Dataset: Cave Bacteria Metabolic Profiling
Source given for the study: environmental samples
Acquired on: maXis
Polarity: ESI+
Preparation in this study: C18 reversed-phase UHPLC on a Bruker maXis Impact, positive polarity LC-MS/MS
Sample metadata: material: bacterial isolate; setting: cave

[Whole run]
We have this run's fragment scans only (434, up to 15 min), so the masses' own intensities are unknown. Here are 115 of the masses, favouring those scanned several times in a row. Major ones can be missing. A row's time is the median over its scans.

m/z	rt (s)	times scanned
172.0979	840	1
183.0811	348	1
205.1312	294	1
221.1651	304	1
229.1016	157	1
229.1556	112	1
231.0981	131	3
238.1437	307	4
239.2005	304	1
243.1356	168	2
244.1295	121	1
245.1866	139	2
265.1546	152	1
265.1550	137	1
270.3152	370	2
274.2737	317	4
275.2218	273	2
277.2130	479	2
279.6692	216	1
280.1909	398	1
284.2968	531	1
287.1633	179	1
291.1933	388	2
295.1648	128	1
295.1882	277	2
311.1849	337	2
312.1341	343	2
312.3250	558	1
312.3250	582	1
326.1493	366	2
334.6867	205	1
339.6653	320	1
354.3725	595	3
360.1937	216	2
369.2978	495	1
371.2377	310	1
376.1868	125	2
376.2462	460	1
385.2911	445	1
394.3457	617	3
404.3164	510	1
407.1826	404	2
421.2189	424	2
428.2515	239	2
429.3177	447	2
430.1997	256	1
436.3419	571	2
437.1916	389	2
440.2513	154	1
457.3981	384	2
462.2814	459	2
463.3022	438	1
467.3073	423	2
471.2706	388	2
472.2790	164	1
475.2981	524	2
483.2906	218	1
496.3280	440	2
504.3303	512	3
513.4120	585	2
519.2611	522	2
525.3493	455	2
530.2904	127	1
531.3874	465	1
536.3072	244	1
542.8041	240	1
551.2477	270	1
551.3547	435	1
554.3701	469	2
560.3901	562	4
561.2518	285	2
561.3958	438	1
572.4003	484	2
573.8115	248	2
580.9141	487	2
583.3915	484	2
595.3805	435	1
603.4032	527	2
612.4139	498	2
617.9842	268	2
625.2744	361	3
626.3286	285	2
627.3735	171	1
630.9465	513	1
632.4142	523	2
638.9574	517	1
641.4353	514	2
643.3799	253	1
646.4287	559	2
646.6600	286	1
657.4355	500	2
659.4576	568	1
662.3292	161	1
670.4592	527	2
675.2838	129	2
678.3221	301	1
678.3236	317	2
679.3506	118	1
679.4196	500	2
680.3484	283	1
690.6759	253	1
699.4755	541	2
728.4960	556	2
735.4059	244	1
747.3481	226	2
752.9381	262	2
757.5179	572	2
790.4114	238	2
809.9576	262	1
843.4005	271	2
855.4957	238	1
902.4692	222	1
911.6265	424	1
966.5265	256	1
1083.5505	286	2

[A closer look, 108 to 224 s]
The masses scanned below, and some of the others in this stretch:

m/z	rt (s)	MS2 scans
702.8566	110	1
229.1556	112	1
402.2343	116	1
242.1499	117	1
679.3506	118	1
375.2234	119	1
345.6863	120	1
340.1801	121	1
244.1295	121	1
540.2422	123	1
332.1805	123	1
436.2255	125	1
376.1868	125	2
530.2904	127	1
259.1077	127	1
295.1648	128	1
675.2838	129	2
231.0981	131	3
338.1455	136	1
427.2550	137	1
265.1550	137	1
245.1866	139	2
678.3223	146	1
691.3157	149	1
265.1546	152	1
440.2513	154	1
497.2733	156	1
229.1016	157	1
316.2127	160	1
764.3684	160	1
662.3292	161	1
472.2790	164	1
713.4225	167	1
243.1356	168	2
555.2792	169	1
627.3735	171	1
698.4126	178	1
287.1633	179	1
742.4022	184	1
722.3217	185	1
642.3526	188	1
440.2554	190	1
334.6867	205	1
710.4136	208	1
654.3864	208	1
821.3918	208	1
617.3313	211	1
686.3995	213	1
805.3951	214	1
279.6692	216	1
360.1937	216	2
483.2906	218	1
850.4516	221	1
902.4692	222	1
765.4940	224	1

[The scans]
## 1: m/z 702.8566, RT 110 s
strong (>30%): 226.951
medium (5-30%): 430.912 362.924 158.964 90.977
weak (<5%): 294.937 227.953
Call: Likely salt cluster ion: C7H14O21P2Na9+. Estimated probability 0.82.

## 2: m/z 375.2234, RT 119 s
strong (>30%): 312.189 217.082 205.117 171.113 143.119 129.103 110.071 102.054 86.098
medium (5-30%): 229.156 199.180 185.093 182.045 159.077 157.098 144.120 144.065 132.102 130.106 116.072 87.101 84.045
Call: Tentative composition C16H31N4O6+. A better scan would help confirm this. Estimated probability 0.73.
Peak assignments:
- 84.045 = C4H6NO+
- 86.098 = C5H12N+
- 102.054 = C4H8NO2+
- 110.071 = C5H8N3+
- 116.072 = C5H10NO2+
- 129.103 = C6H13N2O+
- 132.102 = C6H14NO2+
- 143.119 = C7H15N2O+
- 144.065 = C6H10NO3+
- 157.098 = C7H13N2O2+
- 159.077 = C6H11N2O3+
- 171.113 = C8H15N2O2+
- 182.045 = C8H8NO4+
- 185.093 = C8H13N2O3+
- 199.180 = C11H23N2O+
- 205.117 = C8H17N2O4+
- 217.082 = C8H13N2O5+
- 229.156 = C11H21N2O3+
- 312.189 = C15H26N3O4+ loss of CH5NO2

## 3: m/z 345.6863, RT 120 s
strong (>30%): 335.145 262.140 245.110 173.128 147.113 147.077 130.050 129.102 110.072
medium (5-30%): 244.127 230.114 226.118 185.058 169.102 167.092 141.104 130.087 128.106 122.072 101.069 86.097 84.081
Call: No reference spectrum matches. No confident formula. Small ions: 101.069 C4H9N2O+, 86.097 C5H12N+, 84.081 C5H10N+. Possible markers: 86.097 (leucine or isoleucine immonium), 84.081 (lysine or pipecolate immonium).

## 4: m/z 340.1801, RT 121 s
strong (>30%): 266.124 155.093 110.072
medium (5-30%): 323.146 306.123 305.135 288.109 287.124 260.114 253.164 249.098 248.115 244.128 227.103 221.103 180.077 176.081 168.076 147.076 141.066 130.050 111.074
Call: Reads as metal adduct ion. Estimated probability 0.62.

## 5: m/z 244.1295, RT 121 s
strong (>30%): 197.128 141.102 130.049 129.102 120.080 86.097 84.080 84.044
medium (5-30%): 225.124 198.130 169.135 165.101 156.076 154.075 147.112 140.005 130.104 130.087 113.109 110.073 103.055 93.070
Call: Tentative composition C10H18N3O4+. Estimated probability 0.60.
Peak assignments:
- 84.044 = C4H6NO+
- 84.080 = C5H10N+
- 86.097 = C5H12N+
- 93.070 = C7H9+
- 103.055 = C8H7+
- 113.109 = C6H13N2+
- 120.080 = C8H10N+
- 129.102 = C6H13N2O+
- 130.049 = C5H8NO3+
- 130.087 = C6H12NO2+
- 141.102 = C7H13N2O+
- 147.112 = C6H15N2O2+ loss of C4H3NO2
- 156.076 = C6H10N3O2+ loss of C4H8O2
- 165.101 = C9H13N2O+ loss of CH5NO3
- 169.135 = C9H17N2O+ loss of CHNO3

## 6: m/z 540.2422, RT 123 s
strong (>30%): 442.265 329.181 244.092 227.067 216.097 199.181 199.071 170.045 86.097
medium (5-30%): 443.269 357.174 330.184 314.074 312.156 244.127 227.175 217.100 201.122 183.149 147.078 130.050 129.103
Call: C20H39N5O10P+; most likely C20H38N5O10P as [M+H]+. No structure assigned. Estimated probability 0.80.
Peak assignments:
- 86.097 = C5H12N+
- 129.103 = C6H13N2O+
- 130.050 = C5H8NO3+
- 183.149 = C10H19N2O+
- 199.181 = C11H23N2O+
- 227.175 = C12H23N2O2+
- 442.265 = C20H36N5O6+ loss of H3PO4

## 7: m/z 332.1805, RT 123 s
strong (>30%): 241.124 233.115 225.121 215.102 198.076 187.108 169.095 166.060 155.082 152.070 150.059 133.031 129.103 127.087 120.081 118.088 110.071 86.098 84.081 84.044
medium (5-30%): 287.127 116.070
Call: C14H26N3O6+; most likely C14H25N3O6 as [M+H]+. No structure assigned. A better scan would help confirm this. Estimated probability 0.92.
Ranked candidates for C14H25N3O6 [M+H]+:
- Asp-Val-Val, CC(C)C(NC(=O)C(NC(=O)C(N)CC(=O)O)C(C)C)C(=O)O 0.10
- other 0.90
Peak assignments:
- 84.044 = C4H6NO+
- 84.081 = C5H10N+
- 86.098 = C5H12N+
- 110.071 = C5H8N3+
- 116.070 = C5H10NO2+
- 120.081 = C8H10N+
- 127.087 = C6H11N2O+
- 129.103 = C6H13N2O+
- 152.070 = C8H10NO2+
- 155.082 = C7H11N2O2+
- 166.060 = C7H8N3O2+
- 169.095 = C8H13N2O2+
- 187.108 = C8H15N2O3+
- 198.076 = C9H12NO4+
- 215.102 = C9H15N2O4+
- 233.115 = C9H17N2O5+ loss of C5H9NO
- 287.127 = C12H19N2O6+ loss of C2H7N

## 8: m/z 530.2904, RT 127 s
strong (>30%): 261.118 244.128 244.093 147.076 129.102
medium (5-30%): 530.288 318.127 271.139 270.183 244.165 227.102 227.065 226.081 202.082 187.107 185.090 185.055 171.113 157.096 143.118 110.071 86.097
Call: C22H40N7O8+; most likely C22H39N7O8 as [M+H]+. No structure assigned. A better scan would help confirm this. Estimated probability 0.89.
Ranked candidates for C22H39N7O8 [M+H]+:
- CCC(C)C(N)C(=O)NCC(=O)NC(C(=O)NC(CC(N)=O)C(=O)NC(CCC(N)=O)C(=O)O)C(C)C 0.11
- other 0.89
Peak assignments:
- 86.097 = C5H12N+
- 110.071 = C5H8N3+
- 129.102 = C6H13N2O+
- 143.118 = C7H15N2O+
- 147.076 = C5H11N2O3+
- 171.113 = C8H15N2O2+
- 185.055 = C7H9N2O4+
- 187.107 = C8H15N2O3+
- 244.165 = C11H22N3O3+
- 318.127 = C12H20N3O7+
- 530.288 = precursor

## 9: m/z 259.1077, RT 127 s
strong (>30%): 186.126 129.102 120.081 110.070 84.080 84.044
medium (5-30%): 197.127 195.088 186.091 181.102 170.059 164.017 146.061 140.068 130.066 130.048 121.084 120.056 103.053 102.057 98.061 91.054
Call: Tentative composition C14H15N2O3+. Another ion of the same compound would help confirm this. Estimated probability 0.78.
Peak assignments:
- 84.044 = C4H6NO+
- 84.080 = C5H10N+
- 91.054 = C7H7+
- 98.061 = C5H8NO+
- 103.053 = C8H7+
- 120.081 = C8H10N+
- 130.048 = C5H8NO3+
- 130.066 = C9H8N+
- 146.061 = C9H8NO+
- 170.059 = C11H8NO+ loss of C3H7NO2
- 186.091 = C12H12NO+ loss of C2H3NO2

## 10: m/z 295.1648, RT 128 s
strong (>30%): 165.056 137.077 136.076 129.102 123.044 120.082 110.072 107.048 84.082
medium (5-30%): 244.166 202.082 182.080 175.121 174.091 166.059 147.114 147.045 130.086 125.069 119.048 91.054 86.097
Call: C15H23N2O4+; most likely C15H22N2O4 as [M+H]+. No structure assigned. Estimated probability 0.86.
Ranked candidates for C15H22N2O4 [M+H]+:
- 2-(6-aminohexanoylamino)-3-(4-hydroxyphenyl)propanoic acid, NCCCCCC(=O)NC(Cc1ccc(O)cc1)C(=O)O 0.15
- 2-(5-aminohexanoylamino)-3-(4-hydroxyphenyl)propanoic acid, CC(N)CCCC(=O)NC(Cc1ccc(O)cc1)C(=O)O 0.09
- CC(CN)CCC(=O)NC(Cc1ccc(O)cc1)C(=O)O 0.05
- other 0.71
Peak assignments:
- 84.082 = C5H10N+
- 86.097 = C5H12N+
- 91.054 = C7H7+
- 107.048 = C7H7O+
- 119.048 = C8H7O+
- 120.082 = C8H10N+
- 123.044 = C7H7O2+
- 129.102 = C6H13N2O+
- 130.086 = C6H12NO2+
- 136.076 = C8H10NO+
- 147.045 = C9H7O2+
- 147.114 = C6H15N2O2+
- 165.056 = C9H9O3+
- 174.091 = C11H12NO+
- 175.121 = C11H15N2+
- 182.080 = C9H12NO3+

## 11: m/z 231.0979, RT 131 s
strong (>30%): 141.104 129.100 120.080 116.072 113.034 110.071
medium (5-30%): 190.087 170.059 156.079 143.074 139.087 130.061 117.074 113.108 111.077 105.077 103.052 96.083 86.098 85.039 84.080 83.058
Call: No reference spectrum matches. Candidate ion formulas, none certain: C9H15N2O5+ 0.36. Precursor loses C6H10O4 to 85.039. Small ions: 116.072 C5H10NO2+, 113.108 C6H13N2+, 86.098 C5H12N+, 85.039 C3H5N2O+, 84.080 C5H10N+. Possible markers: 86.098 (leucine or isoleucine immonium), 84.080 (lysine or pipecolate immonium).

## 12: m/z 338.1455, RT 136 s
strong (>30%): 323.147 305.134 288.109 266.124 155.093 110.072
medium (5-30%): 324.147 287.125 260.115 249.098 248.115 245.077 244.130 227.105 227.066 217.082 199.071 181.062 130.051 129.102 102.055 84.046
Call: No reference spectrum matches. No confident formula. Small ions: 102.055 C4H8NO2+, 84.046 C4H6NO+. Possible markers: 84.046 (glutamate or glutamine fragment).

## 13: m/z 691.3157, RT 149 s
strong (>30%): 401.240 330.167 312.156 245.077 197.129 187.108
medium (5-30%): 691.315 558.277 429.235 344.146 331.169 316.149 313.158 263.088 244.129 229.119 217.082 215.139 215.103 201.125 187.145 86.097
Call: Tentative composition C28H47N6O14+. Estimated probability 0.51.
Peak assignments:
- 86.097 = C5H12N+
- 187.108 = C8H15N2O3+
- 187.145 = C9H19N2O2+
- 197.129 = C10H17N2O2+
- 201.125 = C9H17N2O3+
- 215.139 = C10H19N2O3+
- 244.129 = C10H18N3O4+
- 312.156 = C14H22N3O5+
- 691.315 = precursor

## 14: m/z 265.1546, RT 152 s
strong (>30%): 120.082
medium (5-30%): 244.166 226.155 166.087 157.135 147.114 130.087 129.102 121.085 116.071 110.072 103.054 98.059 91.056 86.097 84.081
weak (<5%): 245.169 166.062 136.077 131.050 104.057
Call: Likely Phenylalanylvaline, CC(C)C(NC(=O)C(N)Cc1ccccc1)C(=O)O or a close isomer (C14H20N2O3, [M+H]+). Estimated probability 0.85. Likely class: Carboxylic acids and derivatives.
Peak assignments:
- 84.081 = C5H10N+
- 86.097 = C5H12N+
- 98.059 = C5H8NO+
- 103.054 = C8H7+
- 116.071 = C5H10NO2+
- 120.082 = C8H10N+
- 129.102 = C6H13N2O+
- 130.087 = C6H12NO2+
- 147.114 = C6H15N2O2+
- 157.135 = C8H17N2O+
- 166.087 = C9H12NO2+ loss of C5H9NO

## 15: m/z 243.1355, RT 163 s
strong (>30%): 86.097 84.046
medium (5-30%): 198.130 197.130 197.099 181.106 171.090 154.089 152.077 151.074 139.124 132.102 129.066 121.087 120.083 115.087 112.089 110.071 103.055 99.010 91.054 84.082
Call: Tentative composition C11H19N2O4+. Estimated probability 0.58.
Ranked candidates for C11H18N2O4 [M+H]+:
- Pyroglutamylleucine, CC(C)CC(NC(=O)C1CCC(=O)N1)C(=O)O 0.14
- other 0.86
Peak assignments:
- 84.046 = C4H6NO+
- 84.082 = C5H10N+
- 86.097 = C5H12N+
- 91.054 = C7H7+
- 103.055 = C8H7+
- 115.087 = C5H11N2O+
- 129.066 = C5H9N2O2+
- 132.102 = C6H14NO2+
- 139.124 = C8H15N2+
- 151.074 = C9H11O2+ loss of C2H8N2O2
- 197.130 = C10H17N2O2+ loss of CH2O2

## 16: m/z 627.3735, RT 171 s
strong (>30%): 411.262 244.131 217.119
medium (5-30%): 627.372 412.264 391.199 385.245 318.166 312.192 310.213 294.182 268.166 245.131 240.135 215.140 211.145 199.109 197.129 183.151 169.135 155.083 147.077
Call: Tentatively CCC(C)C(NC(=O)C1CCCN1C(=O)C(N)C(C)C)C(=O)NC(C(=O)N1CCCC1C(=O)NC(C(=O)O)C(C)O)C(C)O or a related isomer (C29H50N6O9, [M+H]+). Estimated probability 0.52.
Ranked candidates for C29H50N6O9 [M+H]+:
- CCC(C)C(NC(=O)C1CCCN1C(=O)C(N)C(C)C)C(=O)NC(C(=O)N1CCCC1C(=O)NC(C(=O)O)C(C)O)C(C)O 0.38
- CC(C)CC(NC(=O)C1CCCN1C(=O)C(N)C(C)C)C(=O)NC(C(=O)N1CCCC1C(=O)NC(C(=O)O)C(C)O)C(C)O (in silico) 0.04
- other 0.58
Peak assignments:
- 147.077 = C5H11N2O3+
- 155.083 = C7H11N2O2+
- 169.135 = C9H17N2O+
- 183.151 = C10H19N2O+
- 197.129 = C10H17N2O2+
- 199.109 = C9H15N2O3+
- 211.145 = C11H19N2O2+
- 215.140 = C10H19N2O3+
- 240.135 = C11H18N3O3+
- 268.166 = C13H22N3O3+
- 294.182 = C15H24N3O3+
- 627.372 = precursor

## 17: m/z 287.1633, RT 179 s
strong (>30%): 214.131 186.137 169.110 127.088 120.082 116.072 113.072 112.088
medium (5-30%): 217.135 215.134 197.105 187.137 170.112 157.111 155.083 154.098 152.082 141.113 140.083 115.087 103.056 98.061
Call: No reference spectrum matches. No confident formula. Small ions: 116.072 C5H10NO2+, 115.087 C5H11N2O+, 113.072 C5H9N2O+.

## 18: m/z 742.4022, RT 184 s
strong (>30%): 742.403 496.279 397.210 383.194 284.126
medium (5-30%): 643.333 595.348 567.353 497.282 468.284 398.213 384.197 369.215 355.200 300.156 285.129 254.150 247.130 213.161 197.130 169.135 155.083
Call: Tentatively CCC(C)C(NC(=O)C(CCC(=O)O)NC(=O)CNC(=O)C1CCCN1C(=O)C(N)C(C)C)C(=O)NC(C(=O)NC(CCC(=O)O)C(=O)O)C(C)C or a related isomer (C33H55N7O12, [M+H]+). Estimated probability 0.62.
Peak assignments:
- 155.083 = C7H11N2O2+
- 169.135 = C9H17N2O+
- 197.130 = C10H17N2O2+
- 213.161 = C11H21N2O2+
- 254.150 = C12H20N3O3+
- 643.333 = C28H47N6O11+ loss of C5H9NO
- 742.403 = precursor

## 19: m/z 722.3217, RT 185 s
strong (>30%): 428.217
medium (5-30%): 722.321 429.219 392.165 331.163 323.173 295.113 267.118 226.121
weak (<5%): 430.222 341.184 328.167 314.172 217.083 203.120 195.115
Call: C32H48N7O10S+; most likely C32H47N7O10S as [M+H]+. No structure assigned. A better scan would help confirm this. Estimated probability 0.72.
Ranked candidates for C32H47N7O10S [M+H]+:
- CS(=O)CCC(N)C(=O)NC(Cc1ccccc1)C(=O)N1CCCC1C(=O)N1CCCC1C(=O)NC(CCC(N)=O)C(=O)NC(CO)C(=O)O (in silico) 0.14
- other 0.86

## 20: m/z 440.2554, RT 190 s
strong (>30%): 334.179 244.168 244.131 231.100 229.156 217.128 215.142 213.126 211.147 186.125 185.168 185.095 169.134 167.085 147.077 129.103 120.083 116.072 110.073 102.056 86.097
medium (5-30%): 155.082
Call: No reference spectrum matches. No confident formula. Small ions: 116.072 C5H10NO2+, 102.056 C4H8NO2+, 86.097 C5H12N+. Possible markers: 86.097 (leucine or isoleucine immonium).

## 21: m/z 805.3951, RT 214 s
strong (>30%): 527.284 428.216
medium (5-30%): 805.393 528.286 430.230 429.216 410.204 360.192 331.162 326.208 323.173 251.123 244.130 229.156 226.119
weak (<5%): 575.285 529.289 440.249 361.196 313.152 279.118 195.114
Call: C37H57N8O10S+; most likely C37H56N8O10S as [M+H]+. No structure assigned. Estimated probability 0.81.
Ranked candidates for C37H56N8O10S [M+H]+:
- CSCCC(N)C(=O)NC(Cc1ccccc1)C(=O)N1CCCC1C(=O)N1CCCC1C(=O)NC(CCC(N)=O)C(=O)NC(CO)C(=O)NC(C(=O)O)C(C)C (in silico) 0.21
- other 0.79
Peak assignments:
- 226.119 = C10H16N3O3+
- 229.156 = C11H21N2O3+
- 805.393 = precursor

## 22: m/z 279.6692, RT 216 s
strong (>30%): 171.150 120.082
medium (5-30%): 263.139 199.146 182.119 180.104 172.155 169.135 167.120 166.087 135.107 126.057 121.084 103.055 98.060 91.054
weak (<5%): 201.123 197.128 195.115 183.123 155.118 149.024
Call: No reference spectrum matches. No confident formula.

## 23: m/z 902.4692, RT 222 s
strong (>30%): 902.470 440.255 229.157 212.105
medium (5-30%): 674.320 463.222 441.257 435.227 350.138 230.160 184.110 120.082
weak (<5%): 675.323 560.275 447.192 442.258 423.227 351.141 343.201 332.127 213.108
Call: Tentatively CCC(C)C(NC(=O)C1CCCN1C(=O)C(CC(N)=O)NC(=O)C1CCCN1C(=O)C(NC(=O)C(CC(=O)O)NC(=O)C(CO)NC(=O)C(N)Cc1ccccc1)C(C)CC)C(=O)O or a related isomer (C42H63N9O13, [M+H]+). Estimated probability 0.51.
Ranked candidates for C42H63N9O13 [M+H]+:
- CCC(C)C(NC(=O)C1CCCN1C(=O)C(CC(N)=O)NC(=O)C1CCCN1C(=O)C(NC(=O)C(CC(=O)O)NC(=O)C(CO)NC(=O)C(N)Cc1ccccc1)C(C)CC)C(=O)O 0.28
- other 0.72
Peak assignments:
- 120.082 = C8H10N+
- 902.470 = precursor

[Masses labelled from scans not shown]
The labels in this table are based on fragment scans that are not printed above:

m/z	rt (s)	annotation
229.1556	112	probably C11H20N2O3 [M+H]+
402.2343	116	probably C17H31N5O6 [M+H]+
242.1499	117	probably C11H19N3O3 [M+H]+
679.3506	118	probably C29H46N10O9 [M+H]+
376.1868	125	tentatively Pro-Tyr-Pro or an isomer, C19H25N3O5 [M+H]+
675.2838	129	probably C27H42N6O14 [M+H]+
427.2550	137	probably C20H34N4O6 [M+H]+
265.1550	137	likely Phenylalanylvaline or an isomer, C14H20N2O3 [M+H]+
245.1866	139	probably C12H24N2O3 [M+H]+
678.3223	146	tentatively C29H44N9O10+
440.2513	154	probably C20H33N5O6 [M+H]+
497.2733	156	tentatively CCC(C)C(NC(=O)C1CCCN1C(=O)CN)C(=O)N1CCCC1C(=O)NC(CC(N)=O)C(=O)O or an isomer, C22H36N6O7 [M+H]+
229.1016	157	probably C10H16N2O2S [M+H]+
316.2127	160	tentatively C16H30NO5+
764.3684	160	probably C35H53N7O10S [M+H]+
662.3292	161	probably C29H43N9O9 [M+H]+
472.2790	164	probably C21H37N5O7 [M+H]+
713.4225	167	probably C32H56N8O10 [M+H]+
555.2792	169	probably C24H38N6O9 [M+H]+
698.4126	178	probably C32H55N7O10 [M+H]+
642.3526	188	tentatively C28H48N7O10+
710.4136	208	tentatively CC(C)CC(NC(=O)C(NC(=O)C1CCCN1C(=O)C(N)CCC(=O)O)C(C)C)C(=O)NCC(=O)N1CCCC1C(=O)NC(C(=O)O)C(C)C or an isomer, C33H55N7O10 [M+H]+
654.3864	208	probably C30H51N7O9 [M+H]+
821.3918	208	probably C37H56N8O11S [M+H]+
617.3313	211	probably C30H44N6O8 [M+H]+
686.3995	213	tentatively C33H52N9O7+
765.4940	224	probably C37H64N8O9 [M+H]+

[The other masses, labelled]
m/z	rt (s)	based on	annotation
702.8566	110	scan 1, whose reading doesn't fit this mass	not assigned
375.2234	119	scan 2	tentatively C16H31N4O6+
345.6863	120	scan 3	not assigned
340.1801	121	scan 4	probably a metal adduct ion
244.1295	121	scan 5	tentatively C10H18N3O4+
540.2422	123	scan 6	probably C20H38N5O10P [M+H]+
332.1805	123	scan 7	probably C14H25N3O6 [M+H]+
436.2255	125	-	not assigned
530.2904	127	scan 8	probably C22H39N7O8 [M+H]+
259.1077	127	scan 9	tentatively C14H15N2O3+
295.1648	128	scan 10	probably C15H22N2O4 [M+H]+
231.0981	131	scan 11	not assigned
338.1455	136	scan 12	not assigned
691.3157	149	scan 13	tentatively C28H47N6O14+
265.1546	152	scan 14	likely Phenylalanylvaline or an isomer, C14H20N2O3 [M+H]+
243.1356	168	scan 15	tentatively C11H19N2O4+
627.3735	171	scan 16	tentatively CCC(C)C(NC(=O)C1CCCN1C(=O)C(N)C(C)C)C(=O)NC(C(=O)N1CCCC1C(=O)NC(C(=O)O)C(C)O)C(C)O or an isomer, C29H50N6O9 [M+H]+
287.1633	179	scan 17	not assigned
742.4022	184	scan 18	tentatively CCC(C)C(NC(=O)C(CCC(=O)O)NC(=O)CNC(=O)C1CCCN1C(=O)C(N)C(C)C)C(=O)NC(C(=O)NC(CCC(=O)O)C(=O)O)C(C)C or an isomer, C33H55N7O12 [M+H]+
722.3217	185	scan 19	probably C32H47N7O10S [M+H]+
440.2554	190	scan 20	not assigned
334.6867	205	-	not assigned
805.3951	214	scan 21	probably C37H56N8O10S [M+H]+
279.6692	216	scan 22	not assigned
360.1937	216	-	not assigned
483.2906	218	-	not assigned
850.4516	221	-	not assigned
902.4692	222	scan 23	tentatively CCC(C)C(NC(=O)C1CCCN1C(=O)C(CC(N)=O)NC(=O)C1CCCN1C(=O)C(NC(=O)C(CC(=O)O)NC(=O)C(CO)NC(=O)C(N)Cc1ccccc1)C(C)CC)C(=O)O or an isomer, C42H63N9O13 [M+H]+